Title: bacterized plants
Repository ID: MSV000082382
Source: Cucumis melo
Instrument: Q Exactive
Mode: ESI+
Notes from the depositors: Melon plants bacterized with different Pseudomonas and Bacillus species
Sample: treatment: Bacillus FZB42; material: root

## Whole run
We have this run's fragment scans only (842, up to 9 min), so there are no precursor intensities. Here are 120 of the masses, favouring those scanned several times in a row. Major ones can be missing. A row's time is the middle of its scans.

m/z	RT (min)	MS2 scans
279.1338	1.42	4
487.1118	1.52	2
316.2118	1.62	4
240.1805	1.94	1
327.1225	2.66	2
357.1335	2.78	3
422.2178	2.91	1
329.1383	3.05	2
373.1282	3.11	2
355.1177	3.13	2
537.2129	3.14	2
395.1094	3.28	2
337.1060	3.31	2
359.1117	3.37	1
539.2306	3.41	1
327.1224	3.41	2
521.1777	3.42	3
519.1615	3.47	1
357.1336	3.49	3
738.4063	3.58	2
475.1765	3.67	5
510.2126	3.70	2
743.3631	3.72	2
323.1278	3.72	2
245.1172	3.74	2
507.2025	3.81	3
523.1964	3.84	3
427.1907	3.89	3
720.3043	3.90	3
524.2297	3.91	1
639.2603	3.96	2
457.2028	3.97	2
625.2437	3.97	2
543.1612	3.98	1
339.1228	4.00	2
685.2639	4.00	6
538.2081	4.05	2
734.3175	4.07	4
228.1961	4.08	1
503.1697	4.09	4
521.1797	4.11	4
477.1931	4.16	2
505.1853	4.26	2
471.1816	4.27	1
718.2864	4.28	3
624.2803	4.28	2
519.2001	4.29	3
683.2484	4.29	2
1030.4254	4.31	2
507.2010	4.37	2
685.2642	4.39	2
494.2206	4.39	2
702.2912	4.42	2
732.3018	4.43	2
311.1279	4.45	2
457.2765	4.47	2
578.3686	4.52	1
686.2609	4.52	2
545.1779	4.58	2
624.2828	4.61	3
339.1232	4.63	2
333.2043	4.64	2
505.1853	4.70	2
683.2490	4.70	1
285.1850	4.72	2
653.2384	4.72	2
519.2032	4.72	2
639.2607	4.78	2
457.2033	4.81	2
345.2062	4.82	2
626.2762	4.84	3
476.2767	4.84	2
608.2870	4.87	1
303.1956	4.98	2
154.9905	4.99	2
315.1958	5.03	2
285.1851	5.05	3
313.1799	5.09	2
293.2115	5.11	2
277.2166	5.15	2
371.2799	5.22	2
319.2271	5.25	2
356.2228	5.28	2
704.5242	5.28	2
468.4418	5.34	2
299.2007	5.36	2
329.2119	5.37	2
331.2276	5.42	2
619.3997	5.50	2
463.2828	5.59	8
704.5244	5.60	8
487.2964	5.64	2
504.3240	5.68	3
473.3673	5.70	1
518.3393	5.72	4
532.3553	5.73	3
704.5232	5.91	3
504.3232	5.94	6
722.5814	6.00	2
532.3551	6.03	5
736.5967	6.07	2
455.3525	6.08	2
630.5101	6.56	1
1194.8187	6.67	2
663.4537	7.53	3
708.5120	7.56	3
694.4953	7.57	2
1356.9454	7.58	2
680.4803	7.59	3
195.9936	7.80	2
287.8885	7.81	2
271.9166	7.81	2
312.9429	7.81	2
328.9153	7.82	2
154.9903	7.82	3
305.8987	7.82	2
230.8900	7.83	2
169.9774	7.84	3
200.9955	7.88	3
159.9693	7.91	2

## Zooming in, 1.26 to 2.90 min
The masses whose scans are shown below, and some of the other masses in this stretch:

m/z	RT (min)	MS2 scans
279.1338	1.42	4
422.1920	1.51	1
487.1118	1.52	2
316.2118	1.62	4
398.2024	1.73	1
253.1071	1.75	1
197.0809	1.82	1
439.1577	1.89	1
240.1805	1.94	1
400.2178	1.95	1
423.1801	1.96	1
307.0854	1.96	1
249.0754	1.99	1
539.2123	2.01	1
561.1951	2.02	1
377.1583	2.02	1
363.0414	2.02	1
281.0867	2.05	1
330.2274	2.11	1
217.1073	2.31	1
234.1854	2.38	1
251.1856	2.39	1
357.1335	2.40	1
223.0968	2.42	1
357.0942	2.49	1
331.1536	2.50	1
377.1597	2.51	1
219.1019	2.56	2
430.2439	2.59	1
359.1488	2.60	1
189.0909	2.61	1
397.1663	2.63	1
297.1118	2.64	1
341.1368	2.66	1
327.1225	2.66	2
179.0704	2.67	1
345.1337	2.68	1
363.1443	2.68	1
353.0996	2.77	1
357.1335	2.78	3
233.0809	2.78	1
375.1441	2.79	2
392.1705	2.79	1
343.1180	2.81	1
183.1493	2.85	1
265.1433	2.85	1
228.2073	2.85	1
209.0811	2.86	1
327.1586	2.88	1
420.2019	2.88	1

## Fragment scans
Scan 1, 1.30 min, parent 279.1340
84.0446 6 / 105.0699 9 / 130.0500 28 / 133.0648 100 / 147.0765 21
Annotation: C14H19N2O4+; most likely C14H18N2O4 as [M+H]+. No structure assigned. Estimated probability 0.97. Likely class: Carboxylic acids and derivatives.
Candidates for C14H18N2O4 [M+H]+, with the chance of each:
NC(=O)CCC(NCC=Cc1ccc(O)cc1)C(=O)O (in silico): 0.08
NC(CCC(=O)NC1CCOc2ccccc21)C(=O)O (in silico): 0.05
not listed: 0.87
Peak assignments:
84.0446 C4H6NO+
105.0699 C8H9+
130.0500 C5H8NO3+
133.0648 C9H9O+
147.0765 C5H11N2O3+

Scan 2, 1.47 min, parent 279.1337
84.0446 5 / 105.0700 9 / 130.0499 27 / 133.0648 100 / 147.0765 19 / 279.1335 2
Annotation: C14H19N2O4+; most likely C14H18N2O4 as [M+H]+. No structure assigned. Estimated probability 0.97.
Candidates for C14H18N2O4 [M+H]+, with the chance of each:
NC(=O)CCC(NCC=Cc1ccc(O)cc1)C(=O)O (in silico): 0.08
NC(CCC(=O)NC1CCOc2ccccc21)C(=O)O (in silico): 0.05
not listed: 0.87
Peak assignments:
84.0446 C4H6NO+
105.0700 C8H9+
130.0499 C5H8NO3+
133.0648 C9H9O+
147.0765 C5H11N2O3+
279.1335 C14H19N2O4+ precursor

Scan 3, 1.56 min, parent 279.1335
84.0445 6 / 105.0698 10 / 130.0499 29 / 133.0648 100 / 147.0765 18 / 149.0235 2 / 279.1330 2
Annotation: C14H19N2O4+; most likely C14H18N2O4 as [M+H]+. No structure assigned. Estimated probability 0.97. Likely class: Carboxylic acids and derivatives.
Candidates for C14H18N2O4 [M+H]+, with the chance of each:
NC(=O)CCC(NCC=Cc1ccc(O)cc1)C(=O)O (in silico): 0.08
NC(CCC(=O)NC1CCOc2ccccc21)C(=O)O (in silico): 0.05
not listed: 0.87
Peak assignments:
84.0445 C4H6NO+
105.0698 C8H9+
130.0499 C5H8NO3+
133.0648 C9H9O+
147.0765 C5H11N2O3+
279.1330 C14H19N2O4+ precursor

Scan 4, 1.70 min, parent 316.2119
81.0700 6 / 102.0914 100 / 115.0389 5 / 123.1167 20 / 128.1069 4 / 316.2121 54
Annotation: C16H30NO5+; most likely C16H29NO5 as [M+H]+. No structure assigned. Estimated probability 0.91.
Candidates for C16H29NO5 [M+H]+, with the chance of each:
COC(=O)CCC(=O)OCCN1C(C)(C)CC(O)CC1(C)C: 0.11
CC1(C)CC(OC(=O)CCCC(=O)O)CC(C)(C)N1CCO (in silico): 0.03
COC(=O)CCC(=O)OC1CC(C)(C)N(CCO)C(C)(C)C1 (in silico): 0.03
not listed: 0.83
Peak assignments:
81.0700 C6H9+
102.0914 C5H12NO+
115.0389 C5H7O3+
123.1167 C9H15+
316.2121 C16H30NO5+ precursor

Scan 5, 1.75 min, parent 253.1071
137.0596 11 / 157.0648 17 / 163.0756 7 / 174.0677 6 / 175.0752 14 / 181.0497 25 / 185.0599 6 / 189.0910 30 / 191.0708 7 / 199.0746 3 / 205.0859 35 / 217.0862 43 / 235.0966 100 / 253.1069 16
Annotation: C13H17O5+; most likely C13H16O5 as [M+H]+. No structure assigned. Estimated probability 0.97.
Peak assignments:
137.0596 C8H9O2+
157.0648 C11H9O+
163.0756 C10H11O2+
175.0752 C11H11O2+
181.0497 C9H9O4+
185.0599 C12H9O2+
189.0910 C12H13O2+
191.0708 C11H11O3+
205.0859 C12H13O3+
217.0862 C13H13O3+
235.0966 C13H15O4+
253.1069 C13H17O5+ precursor

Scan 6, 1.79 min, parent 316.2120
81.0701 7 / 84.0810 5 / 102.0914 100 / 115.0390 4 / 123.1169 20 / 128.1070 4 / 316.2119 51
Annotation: C16H30NO5+; most likely C16H29NO5 as [M+H]+. No structure assigned. Estimated probability 0.91. Likely class: Fatty Acyls.
Candidates for C16H29NO5 [M+H]+, with the chance of each:
COC(=O)CCC(=O)OCCN1C(C)(C)CC(O)CC1(C)C: 0.11
CC1(C)CC(OC(=O)CCCC(=O)O)CC(C)(C)N1CCO (in silico): 0.03
COC(=O)CCC(=O)OC1CC(C)(C)N(CCO)C(C)(C)C1 (in silico): 0.03
not listed: 0.83
Peak assignments:
81.0701 C6H9+
84.0810 C5H10N+
102.0914 C5H12NO+
123.1169 C9H15+
316.2119 C16H30NO5+ precursor

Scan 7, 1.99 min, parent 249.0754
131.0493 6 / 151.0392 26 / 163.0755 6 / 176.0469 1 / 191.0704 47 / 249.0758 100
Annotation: C13H13O5+; most likely C13H12O5 as [M+H]+. No structure assigned. Estimated probability 0.72.
Peak assignments:
131.0493 C9H7O+
151.0392 C8H7O3+
163.0755 C10H11O2+
191.0704 C11H11O3+
249.0758 C13H13O5+ precursor

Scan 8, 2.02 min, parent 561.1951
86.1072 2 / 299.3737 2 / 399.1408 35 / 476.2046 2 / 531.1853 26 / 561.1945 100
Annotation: The ion is C26H34NaO12+. Estimated probability 0.97.
Candidates for C26H34O12 [M+Na]+, with the chance of each:
Diosbulbinoside F, COC(=O)C1CC(O)CC2C1=C(OC1OC(CO)C(O)C(O)C1O)CC1C(=O)OC(c3ccoc3)CC12C: 0.14
not listed: 0.86
Peak assignments:
399.1408 C20H24NaO7+
531.1853 C25H32NaO11+
561.1945 C26H34NaO12+ precursor

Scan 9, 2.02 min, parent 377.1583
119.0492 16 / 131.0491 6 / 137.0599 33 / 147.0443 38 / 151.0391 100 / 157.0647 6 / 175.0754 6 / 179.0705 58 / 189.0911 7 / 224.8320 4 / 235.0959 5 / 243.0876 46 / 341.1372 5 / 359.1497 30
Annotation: C20H25O7+; most likely C20H24O7 as [M+H]+. No structure assigned. Estimated probability 0.95.
Candidates for C20H24O7 [M+H]+, with the chance of each:
COc1cc(CC(CO)C(CO)C(=O)c2ccc(O)c(OC)c2)ccc1O (in silico): 0.15
not listed: 0.85
Peak assignments:
119.0492 C8H7O+
131.0491 C9H7O+
137.0599 C8H9O2+
147.0443 C9H7O2+
151.0391 C8H7O3+
157.0647 C11H9O+
175.0754 C11H11O2+
179.0705 C10H11O3+
189.0911 C12H13O2+
235.0959 C13H15O4+
243.0876 C11H15O6+
341.1372 C20H21O5+
359.1497 C20H23O6+

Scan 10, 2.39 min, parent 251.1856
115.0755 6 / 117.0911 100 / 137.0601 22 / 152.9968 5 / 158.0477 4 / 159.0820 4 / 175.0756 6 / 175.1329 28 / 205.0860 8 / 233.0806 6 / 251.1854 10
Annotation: C12H27O5+; most likely C12H26O5 as [M+H]+. No structure assigned. Estimated probability 0.95.
Candidates for C12H26O5 [M+H]+, with the chance of each:
CC(O)COCC(C)OC(C)COCC(C)O: 0.29
Tetrapropylene glycol, CC(O)COC(C)COC(C)COC(C)CO: 0.18
CC(O)COC(C)COCC(C)OCC(C)O: 0.17
1-[2-[2-(2-hydroxypropoxy)propoxy]propoxy]propan-2-ol, CC(O)COCC(C)OCC(C)OCC(C)O: 0.09
3-[3-[3-(3-hydroxypropoxy)propoxy]propoxy]propan-1-ol, OCCCOCCCOCCCOCCCO: 0.09
not listed: 0.18
Peak assignments:
115.0755 C6H11O2+
117.0911 C6H13O2+
175.1329 C9H19O3+
251.1854 C12H27O5+ precursor

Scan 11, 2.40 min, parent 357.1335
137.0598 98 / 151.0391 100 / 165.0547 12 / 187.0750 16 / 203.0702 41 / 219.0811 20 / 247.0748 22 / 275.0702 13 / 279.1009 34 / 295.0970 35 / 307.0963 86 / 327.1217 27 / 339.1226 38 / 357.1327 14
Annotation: The ion is C20H21O6+. Estimated probability 1.00.
Peak assignments:
137.0598 C8H9O2+
151.0391 C8H7O3+
165.0547 C9H9O3+
187.0750 C12H11O2+
203.0702 C12H11O3+
219.0811 C16H11O+
247.0748 C17H11O2+
275.0702 C18H11O3+
279.1009 C18H15O3+
295.0970 C18H15O4+
307.0963 C19H15O4+
327.1217 C19H19O5+
339.1226 C20H19O5+
357.1327 C20H21O6+ precursor

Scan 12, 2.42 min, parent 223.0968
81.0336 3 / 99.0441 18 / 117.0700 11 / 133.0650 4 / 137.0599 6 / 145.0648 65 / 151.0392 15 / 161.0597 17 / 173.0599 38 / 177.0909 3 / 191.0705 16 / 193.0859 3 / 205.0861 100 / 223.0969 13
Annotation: C12H15O4+; most likely C12H14O4 as [M+H]+. No structure assigned. Estimated probability 0.94.
Candidates for C12H14O4 [M+H]+, with the chance of each:
COc1cc(C=CC(=O)CCO)ccc1O (in silico): 0.08
COc1cc(C2CC(=O)CCO2)ccc1O (in silico): 0.05
4-(4-hydroxy-3-methoxyphenyl)-1-methoxybut-3-en-2-one, COCC(=O)C=Cc1ccc(O)c(OC)c1: 0.03
(4-hydroxy-3-methoxyphenyl)-(oxolan-3-yl)methanone, COc1cc(C(=O)C2CCOC2)ccc1O: 0.03
not listed: 0.81
Peak assignments:
99.0441 C5H7O2+
117.0700 C9H9+
137.0599 C8H9O2+
145.0648 C10H9O+
151.0392 C8H7O3+
161.0597 C10H9O2+
173.0599 C11H9O2+
191.0705 C11H11O3+
205.0861 C12H13O3+
223.0969 C12H15O4+ precursor

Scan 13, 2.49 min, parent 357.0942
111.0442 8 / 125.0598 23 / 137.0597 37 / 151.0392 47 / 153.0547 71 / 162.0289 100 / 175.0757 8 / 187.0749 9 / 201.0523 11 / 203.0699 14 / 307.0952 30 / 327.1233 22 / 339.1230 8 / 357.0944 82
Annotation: Best ion formula, uncertain: C17H18NaO7+. Estimated probability 0.54.
Peak assignments:
111.0442 C6H7O2+
125.0598 C7H9O2+
137.0597 C8H9O2+
151.0392 C8H7O3+
153.0547 C8H9O3+
162.0289 C7H7NaO3+•
175.0757 C11H11O2+
187.0749 C12H11O2+
201.0523 C10H10NaO3+
203.0699 C12H11O3+
357.0944 C17H18NaO7+ precursor

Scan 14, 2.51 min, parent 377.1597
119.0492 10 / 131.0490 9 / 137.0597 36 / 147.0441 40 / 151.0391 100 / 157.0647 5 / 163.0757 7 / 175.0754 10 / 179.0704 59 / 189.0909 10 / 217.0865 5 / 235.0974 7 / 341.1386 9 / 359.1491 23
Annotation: The ion is C20H25O7+. Estimated probability 0.99.
Peak assignments:
119.0492 C8H7O+
131.0490 C9H7O+
137.0597 C8H9O2+
147.0441 C9H7O2+
151.0391 C8H7O3+
157.0647 C11H9O+
163.0757 C10H11O2+
175.0754 C11H11O2+
179.0704 C10H11O3+
189.0909 C12H13O2+
217.0865 C13H13O3+
235.0974 C13H15O4+
341.1386 C20H21O5+
359.1491 C20H23O6+

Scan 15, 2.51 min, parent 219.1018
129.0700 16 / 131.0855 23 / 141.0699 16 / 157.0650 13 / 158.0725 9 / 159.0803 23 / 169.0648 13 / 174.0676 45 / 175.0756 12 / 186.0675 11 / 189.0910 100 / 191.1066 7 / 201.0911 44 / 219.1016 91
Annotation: The ion is C13H15O3+. Estimated probability 1.00.
Peak assignments:
129.0700 C10H9+
131.0855 C10H11+
141.0699 C11H9+
157.0650 C11H9O+
159.0803 C11H11O+
169.0648 C12H9O+
174.0676 C11H10O2+•
175.0756 C11H11O2+
186.0675 C12H10O2+•
189.0910 C12H13O2+
191.1066 C12H15O2+
201.0911 C13H13O2+
219.1016 C13H15O3+ precursor

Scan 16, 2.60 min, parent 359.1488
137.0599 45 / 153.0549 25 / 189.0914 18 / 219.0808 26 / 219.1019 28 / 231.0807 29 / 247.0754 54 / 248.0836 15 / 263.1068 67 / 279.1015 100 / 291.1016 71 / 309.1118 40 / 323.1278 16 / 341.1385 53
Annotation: The ion is C20H23O6+. Estimated probability 1.00.
Candidates for C20H22O6 [M+H]+, with the chance of each:
pinoresinol, COc1cc(C2OCC3C(c4ccc(O)c(OC)c4)OCC23)ccc1O: 0.22
Dehydrodiconiferyl alcohol, COc1cc(C2Oc3c(OC)cc(C=CCO)cc3C2CO)ccc1O: 0.10
Negundin B, COc1cc(C2c3cc(O)c(OC)cc3C=C(CO)C2CO)ccc1O: 0.06
not listed: 0.62
Peak assignments:
137.0599 C8H9O2+
153.0549 C8H9O3+
189.0914 C12H13O2+
219.1019 C13H15O3+
231.0807 C17H11O+
247.0754 C17H11O2+
248.0836 C17H12O2+•
263.1068 C18H15O2+
279.1015 C18H15O3+
291.1016 C19H15O3+
309.1118 C19H17O4+
323.1278 C20H19O4+
341.1385 C20H21O5+

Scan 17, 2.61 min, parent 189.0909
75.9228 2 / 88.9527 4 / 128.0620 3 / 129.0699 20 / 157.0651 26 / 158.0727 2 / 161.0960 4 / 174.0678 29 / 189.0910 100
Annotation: The ion is C12H13O2+. Estimated probability 1.00.
Peak assignments:
128.0620 C10H8+•
129.0699 C10H9+
157.0651 C11H9O+
161.0960 C11H13O+
174.0678 C11H10O2+•
189.0910 C12H13O2+ precursor

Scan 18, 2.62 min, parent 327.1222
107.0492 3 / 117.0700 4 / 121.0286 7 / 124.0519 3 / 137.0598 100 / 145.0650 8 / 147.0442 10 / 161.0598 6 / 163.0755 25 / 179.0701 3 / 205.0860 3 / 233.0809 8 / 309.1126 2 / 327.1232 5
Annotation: The ion is C19H19O5+. Estimated probability 1.00.
Peak assignments:
121.0286 C7H5O2+
137.0598 C8H9O2+
145.0650 C10H9O+
147.0442 C9H7O2+
161.0598 C10H9O2+
163.0755 C10H11O2+
233.0809 C13H13O4+
327.1232 C19H19O5+ precursor

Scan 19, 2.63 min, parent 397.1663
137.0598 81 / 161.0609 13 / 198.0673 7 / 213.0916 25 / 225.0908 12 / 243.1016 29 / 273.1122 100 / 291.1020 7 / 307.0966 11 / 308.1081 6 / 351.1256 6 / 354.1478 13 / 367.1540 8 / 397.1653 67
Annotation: The ion is C23H25O6+. Estimated probability 0.98.
Peak assignments:
137.0598 C8H9O2+
161.0609 C10H9O2+
213.0916 C14H13O2+
225.0908 C15H13O2+
243.1016 C15H15O3+
273.1122 C16H17O4+
291.1020 C19H15O3+
307.0966 C19H15O4+
354.1478 C21H22O5+•
367.1540 C22H23O5+
397.1653 C23H25O6+ precursor

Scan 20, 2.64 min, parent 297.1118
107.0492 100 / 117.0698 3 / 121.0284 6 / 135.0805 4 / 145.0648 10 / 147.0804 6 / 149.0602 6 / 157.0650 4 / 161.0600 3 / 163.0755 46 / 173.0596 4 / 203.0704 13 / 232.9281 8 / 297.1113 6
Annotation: The ion is C18H17O4+. Estimated probability 0.97.
Peak assignments:
107.0492 C7H7O+
121.0284 C7H5O2+
135.0805 C9H11O+
145.0648 C10H9O+
147.0804 C10H11O+
149.0602 C9H9O2+
163.0755 C10H11O2+
203.0704 C12H11O3+
297.1113 C18H17O4+ precursor

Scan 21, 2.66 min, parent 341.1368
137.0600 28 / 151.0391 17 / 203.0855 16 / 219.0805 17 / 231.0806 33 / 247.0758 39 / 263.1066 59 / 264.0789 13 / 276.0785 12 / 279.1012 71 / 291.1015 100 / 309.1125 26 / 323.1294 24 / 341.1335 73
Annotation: Unassigned.

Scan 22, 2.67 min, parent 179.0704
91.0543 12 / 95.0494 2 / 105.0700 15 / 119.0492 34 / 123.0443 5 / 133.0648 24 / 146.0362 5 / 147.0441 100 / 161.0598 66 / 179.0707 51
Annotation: Coniferyl aldehyde, C10H10O3, [M+H]+, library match (level 2). SMILES O=CC=Cc1ccc(O)c(OC)c1 Isomers are not excluded.
Peak assignments:
91.0543 C7H7+ benzyl/tropylium
95.0494 C6H7O+
105.0700 C8H9+
119.0492 C8H7O+
123.0443 C7H7O2+ (piece *c1ccc(O)c(OC)c1)
133.0648 C9H9O+
147.0441 C9H7O2+ coumaroyl acylium
161.0598 C10H9O2+
179.0707 C10H11O3+ precursor

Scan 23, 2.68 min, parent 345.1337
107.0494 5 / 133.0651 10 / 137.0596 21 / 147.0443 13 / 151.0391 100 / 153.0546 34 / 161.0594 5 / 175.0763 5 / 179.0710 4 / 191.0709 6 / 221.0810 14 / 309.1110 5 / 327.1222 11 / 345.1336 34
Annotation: The ion is C19H21O6+. Estimated probability 0.99.
Peak assignments:
107.0494 C7H7O+
133.0651 C9H9O+
137.0596 C8H9O2+
147.0443 C9H7O2+
151.0391 C8H7O3+
153.0546 C8H9O3+
161.0594 C10H9O2+
175.0763 C11H11O2+
179.0710 C10H11O3+
191.0709 C11H11O3+
221.0810 C12H13O4+
327.1222 C19H19O5+
345.1336 C19H21O6+ precursor

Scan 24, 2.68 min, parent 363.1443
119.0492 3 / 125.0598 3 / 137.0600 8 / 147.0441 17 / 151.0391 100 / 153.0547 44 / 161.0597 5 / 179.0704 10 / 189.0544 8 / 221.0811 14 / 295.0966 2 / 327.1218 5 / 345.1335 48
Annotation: The ion is C19H23O7+. Estimated probability 0.99.
Peak assignments:
137.0600 C8H9O2+
147.0441 C9H7O2+
151.0391 C8H7O3+
153.0547 C8H9O3+
161.0597 C10H9O2+
179.0704 C10H11O3+
189.0544 C11H9O3+
221.0811 C12H13O4+
327.1218 C19H19O5+
345.1335 C19H21O6+

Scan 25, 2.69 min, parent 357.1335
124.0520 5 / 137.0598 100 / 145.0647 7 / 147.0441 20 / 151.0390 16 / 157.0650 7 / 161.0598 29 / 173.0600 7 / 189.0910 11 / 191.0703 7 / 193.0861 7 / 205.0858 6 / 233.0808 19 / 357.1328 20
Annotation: The ion is C20H21O6+. Estimated probability 0.99.
Peak assignments:
137.0598 C8H9O2+
145.0647 C10H9O+
147.0441 C9H7O2+
151.0390 C8H7O3+
157.0650 C11H9O+
161.0598 C10H9O2+
173.0600 C11H9O2+
189.0910 C12H13O2+
191.0703 C11H11O3+
193.0861 C11H13O3+
205.0858 C12H13O3+
233.0808 C13H13O4+
357.1328 C20H21O6+ precursor

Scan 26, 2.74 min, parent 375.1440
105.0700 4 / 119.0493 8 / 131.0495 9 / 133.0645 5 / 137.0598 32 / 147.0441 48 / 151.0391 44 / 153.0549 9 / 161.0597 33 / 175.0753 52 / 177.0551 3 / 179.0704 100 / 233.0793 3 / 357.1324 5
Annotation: The ion is C20H23O7+. Estimated probability 1.00.
Peak assignments:
105.0700 C8H9+
119.0493 C8H7O+
131.0495 C9H7O+
133.0645 C9H9O+
137.0598 C8H9O2+
147.0441 C9H7O2+
151.0391 C8H7O3+
153.0549 C8H9O3+
161.0597 C10H9O2+
175.0753 C11H11O2+
179.0704 C10H11O3+
357.1324 C20H21O6+

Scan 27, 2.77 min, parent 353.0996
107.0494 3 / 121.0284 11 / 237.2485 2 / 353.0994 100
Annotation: Best ion formula, uncertain: C18H18NaO6+. Estimated probability 0.62.
Candidates for C18H18O6 [M+Na]+, with the chance of each:
(4-ethoxyphenyl) 4-ethoxycarbonyloxybenzoate, CCOC(=O)Oc1ccc(C(=O)Oc2ccc(OCC)cc2)cc1: 0.28
not listed: 0.72
Peak assignments:
107.0494 C7H7O+
121.0284 C7H5O2+
353.0994 C18H18NaO6+ precursor

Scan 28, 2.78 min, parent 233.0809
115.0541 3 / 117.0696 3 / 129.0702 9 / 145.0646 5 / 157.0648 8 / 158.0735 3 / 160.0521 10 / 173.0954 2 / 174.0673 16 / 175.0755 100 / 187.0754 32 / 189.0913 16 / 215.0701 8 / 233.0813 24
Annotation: The ion is C13H13O4+. May be an in-source fragment. Estimated probability 1.00.
Peak assignments:
129.0702 C10H9+
145.0646 C10H9O+
157.0648 C11H9O+
160.0521 C10H8O2+•
174.0673 C11H10O2+•
175.0755 C11H11O2+
187.0754 C12H11O2+
189.0913 C12H13O2+
215.0701 C13H11O3+
233.0813 C13H13O4+ precursor

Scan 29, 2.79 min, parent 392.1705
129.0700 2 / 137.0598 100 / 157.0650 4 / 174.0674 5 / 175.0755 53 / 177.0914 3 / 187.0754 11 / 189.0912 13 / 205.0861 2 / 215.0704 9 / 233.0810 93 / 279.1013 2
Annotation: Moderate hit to Nortrachelogenin, COc1cc(CC2COC(=O)C2(O)Cc2ccc(O)c(OC)c2)ccc1O; C20H22O7 as [M+NH4]+. The formula is firmer than the structure.
Peak assignments:
129.0700 C10H9+
137.0598 C8H9O2+
157.0650 C11H9O+
175.0755 C11H11O2+
187.0754 C12H11O2+
189.0912 C12H13O2+
233.0810 C13H13O4+
279.1013 C18H15O3+

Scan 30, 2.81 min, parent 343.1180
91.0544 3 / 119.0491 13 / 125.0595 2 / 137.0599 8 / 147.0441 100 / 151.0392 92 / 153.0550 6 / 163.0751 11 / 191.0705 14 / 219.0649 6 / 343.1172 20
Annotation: The ion is C19H19O6+. Estimated probability 0.99.
Peak assignments:
119.0491 C8H7O+
137.0599 C8H9O2+
147.0441 C9H7O2+
151.0392 C8H7O3+
153.0550 C8H9O3+
163.0751 C10H11O2+
191.0705 C11H11O3+
219.0649 C12H11O4+
343.1172 C19H19O6+ precursor

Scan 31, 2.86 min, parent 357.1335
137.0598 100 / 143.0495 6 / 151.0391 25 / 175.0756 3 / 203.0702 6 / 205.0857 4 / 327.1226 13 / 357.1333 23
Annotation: The ion is C20H21O6+. Estimated probability 1.00.
Peak assignments:
137.0598 C8H9O2+
143.0495 C10H7O+
151.0391 C8H7O3+
203.0702 C12H11O3+
205.0857 C12H13O3+
327.1226 C19H19O5+
357.1333 C20H21O6+ precursor

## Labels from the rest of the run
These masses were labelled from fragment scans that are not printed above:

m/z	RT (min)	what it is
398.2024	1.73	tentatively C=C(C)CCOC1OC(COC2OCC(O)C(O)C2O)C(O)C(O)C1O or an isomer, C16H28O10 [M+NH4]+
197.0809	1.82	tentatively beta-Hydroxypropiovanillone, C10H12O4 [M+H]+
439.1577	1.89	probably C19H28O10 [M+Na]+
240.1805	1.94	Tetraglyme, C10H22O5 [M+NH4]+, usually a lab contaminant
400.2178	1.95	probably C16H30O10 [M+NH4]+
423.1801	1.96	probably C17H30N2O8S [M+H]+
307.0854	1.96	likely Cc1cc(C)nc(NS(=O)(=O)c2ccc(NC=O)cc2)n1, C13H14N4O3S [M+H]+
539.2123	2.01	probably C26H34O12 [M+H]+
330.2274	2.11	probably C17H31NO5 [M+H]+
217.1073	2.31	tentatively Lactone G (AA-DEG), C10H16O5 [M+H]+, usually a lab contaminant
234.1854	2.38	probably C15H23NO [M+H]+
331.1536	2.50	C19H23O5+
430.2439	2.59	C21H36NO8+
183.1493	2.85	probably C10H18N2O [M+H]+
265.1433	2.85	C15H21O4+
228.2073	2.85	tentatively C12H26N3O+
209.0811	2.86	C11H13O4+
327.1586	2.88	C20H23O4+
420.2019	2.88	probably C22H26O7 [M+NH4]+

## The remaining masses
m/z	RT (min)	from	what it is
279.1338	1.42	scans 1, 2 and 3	probably C14H18N2O4 [M+H]+
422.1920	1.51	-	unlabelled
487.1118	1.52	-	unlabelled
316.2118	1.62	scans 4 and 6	probably C16H29NO5 [M+H]+
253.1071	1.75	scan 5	probably C13H16O5 [M+H]+
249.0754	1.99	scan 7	probably C13H12O5 [M+H]+
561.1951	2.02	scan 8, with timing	probably [M+Na]+ of the molecule that gives 539.2123 (C26H34O12)
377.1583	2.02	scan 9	probably C20H24O7 [M+H]+
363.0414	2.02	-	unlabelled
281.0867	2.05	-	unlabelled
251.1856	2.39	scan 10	probably C12H26O5 [M+H]+
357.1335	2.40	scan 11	C20H21O6+
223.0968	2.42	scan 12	probably C12H14O4 [M+H]+
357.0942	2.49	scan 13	tentatively C17H18NaO7+
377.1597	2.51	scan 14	C20H25O7+
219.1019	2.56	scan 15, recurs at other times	C13H15O3+ (perhaps background, or a peak's tail)
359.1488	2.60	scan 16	C20H23O6+
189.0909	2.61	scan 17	C12H13O2+
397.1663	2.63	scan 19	C23H25O6+
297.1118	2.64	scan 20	C18H17O4+
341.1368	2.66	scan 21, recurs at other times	unlabelled (perhaps background, or a peak's tail)
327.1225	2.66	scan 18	C19H19O5+
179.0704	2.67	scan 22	putatively Coniferyl aldehyde, C10H10O3 [M+H]+
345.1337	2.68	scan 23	C19H21O6+
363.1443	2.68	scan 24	C19H23O7+
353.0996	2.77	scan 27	tentatively C18H18NaO6+
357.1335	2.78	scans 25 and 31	C20H21O6+
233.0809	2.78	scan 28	C13H13O4+
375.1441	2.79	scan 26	C20H23O7+
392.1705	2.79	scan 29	tentatively Nortrachelogenin or an isomer, C20H22O7 [M+NH4]+
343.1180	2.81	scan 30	C19H19O6+

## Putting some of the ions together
- At 2.01 min, 2 masses probably come from one molecule, C26H34O12: 539.2123 [M+H]+ and 561.1951 [M+Na]+.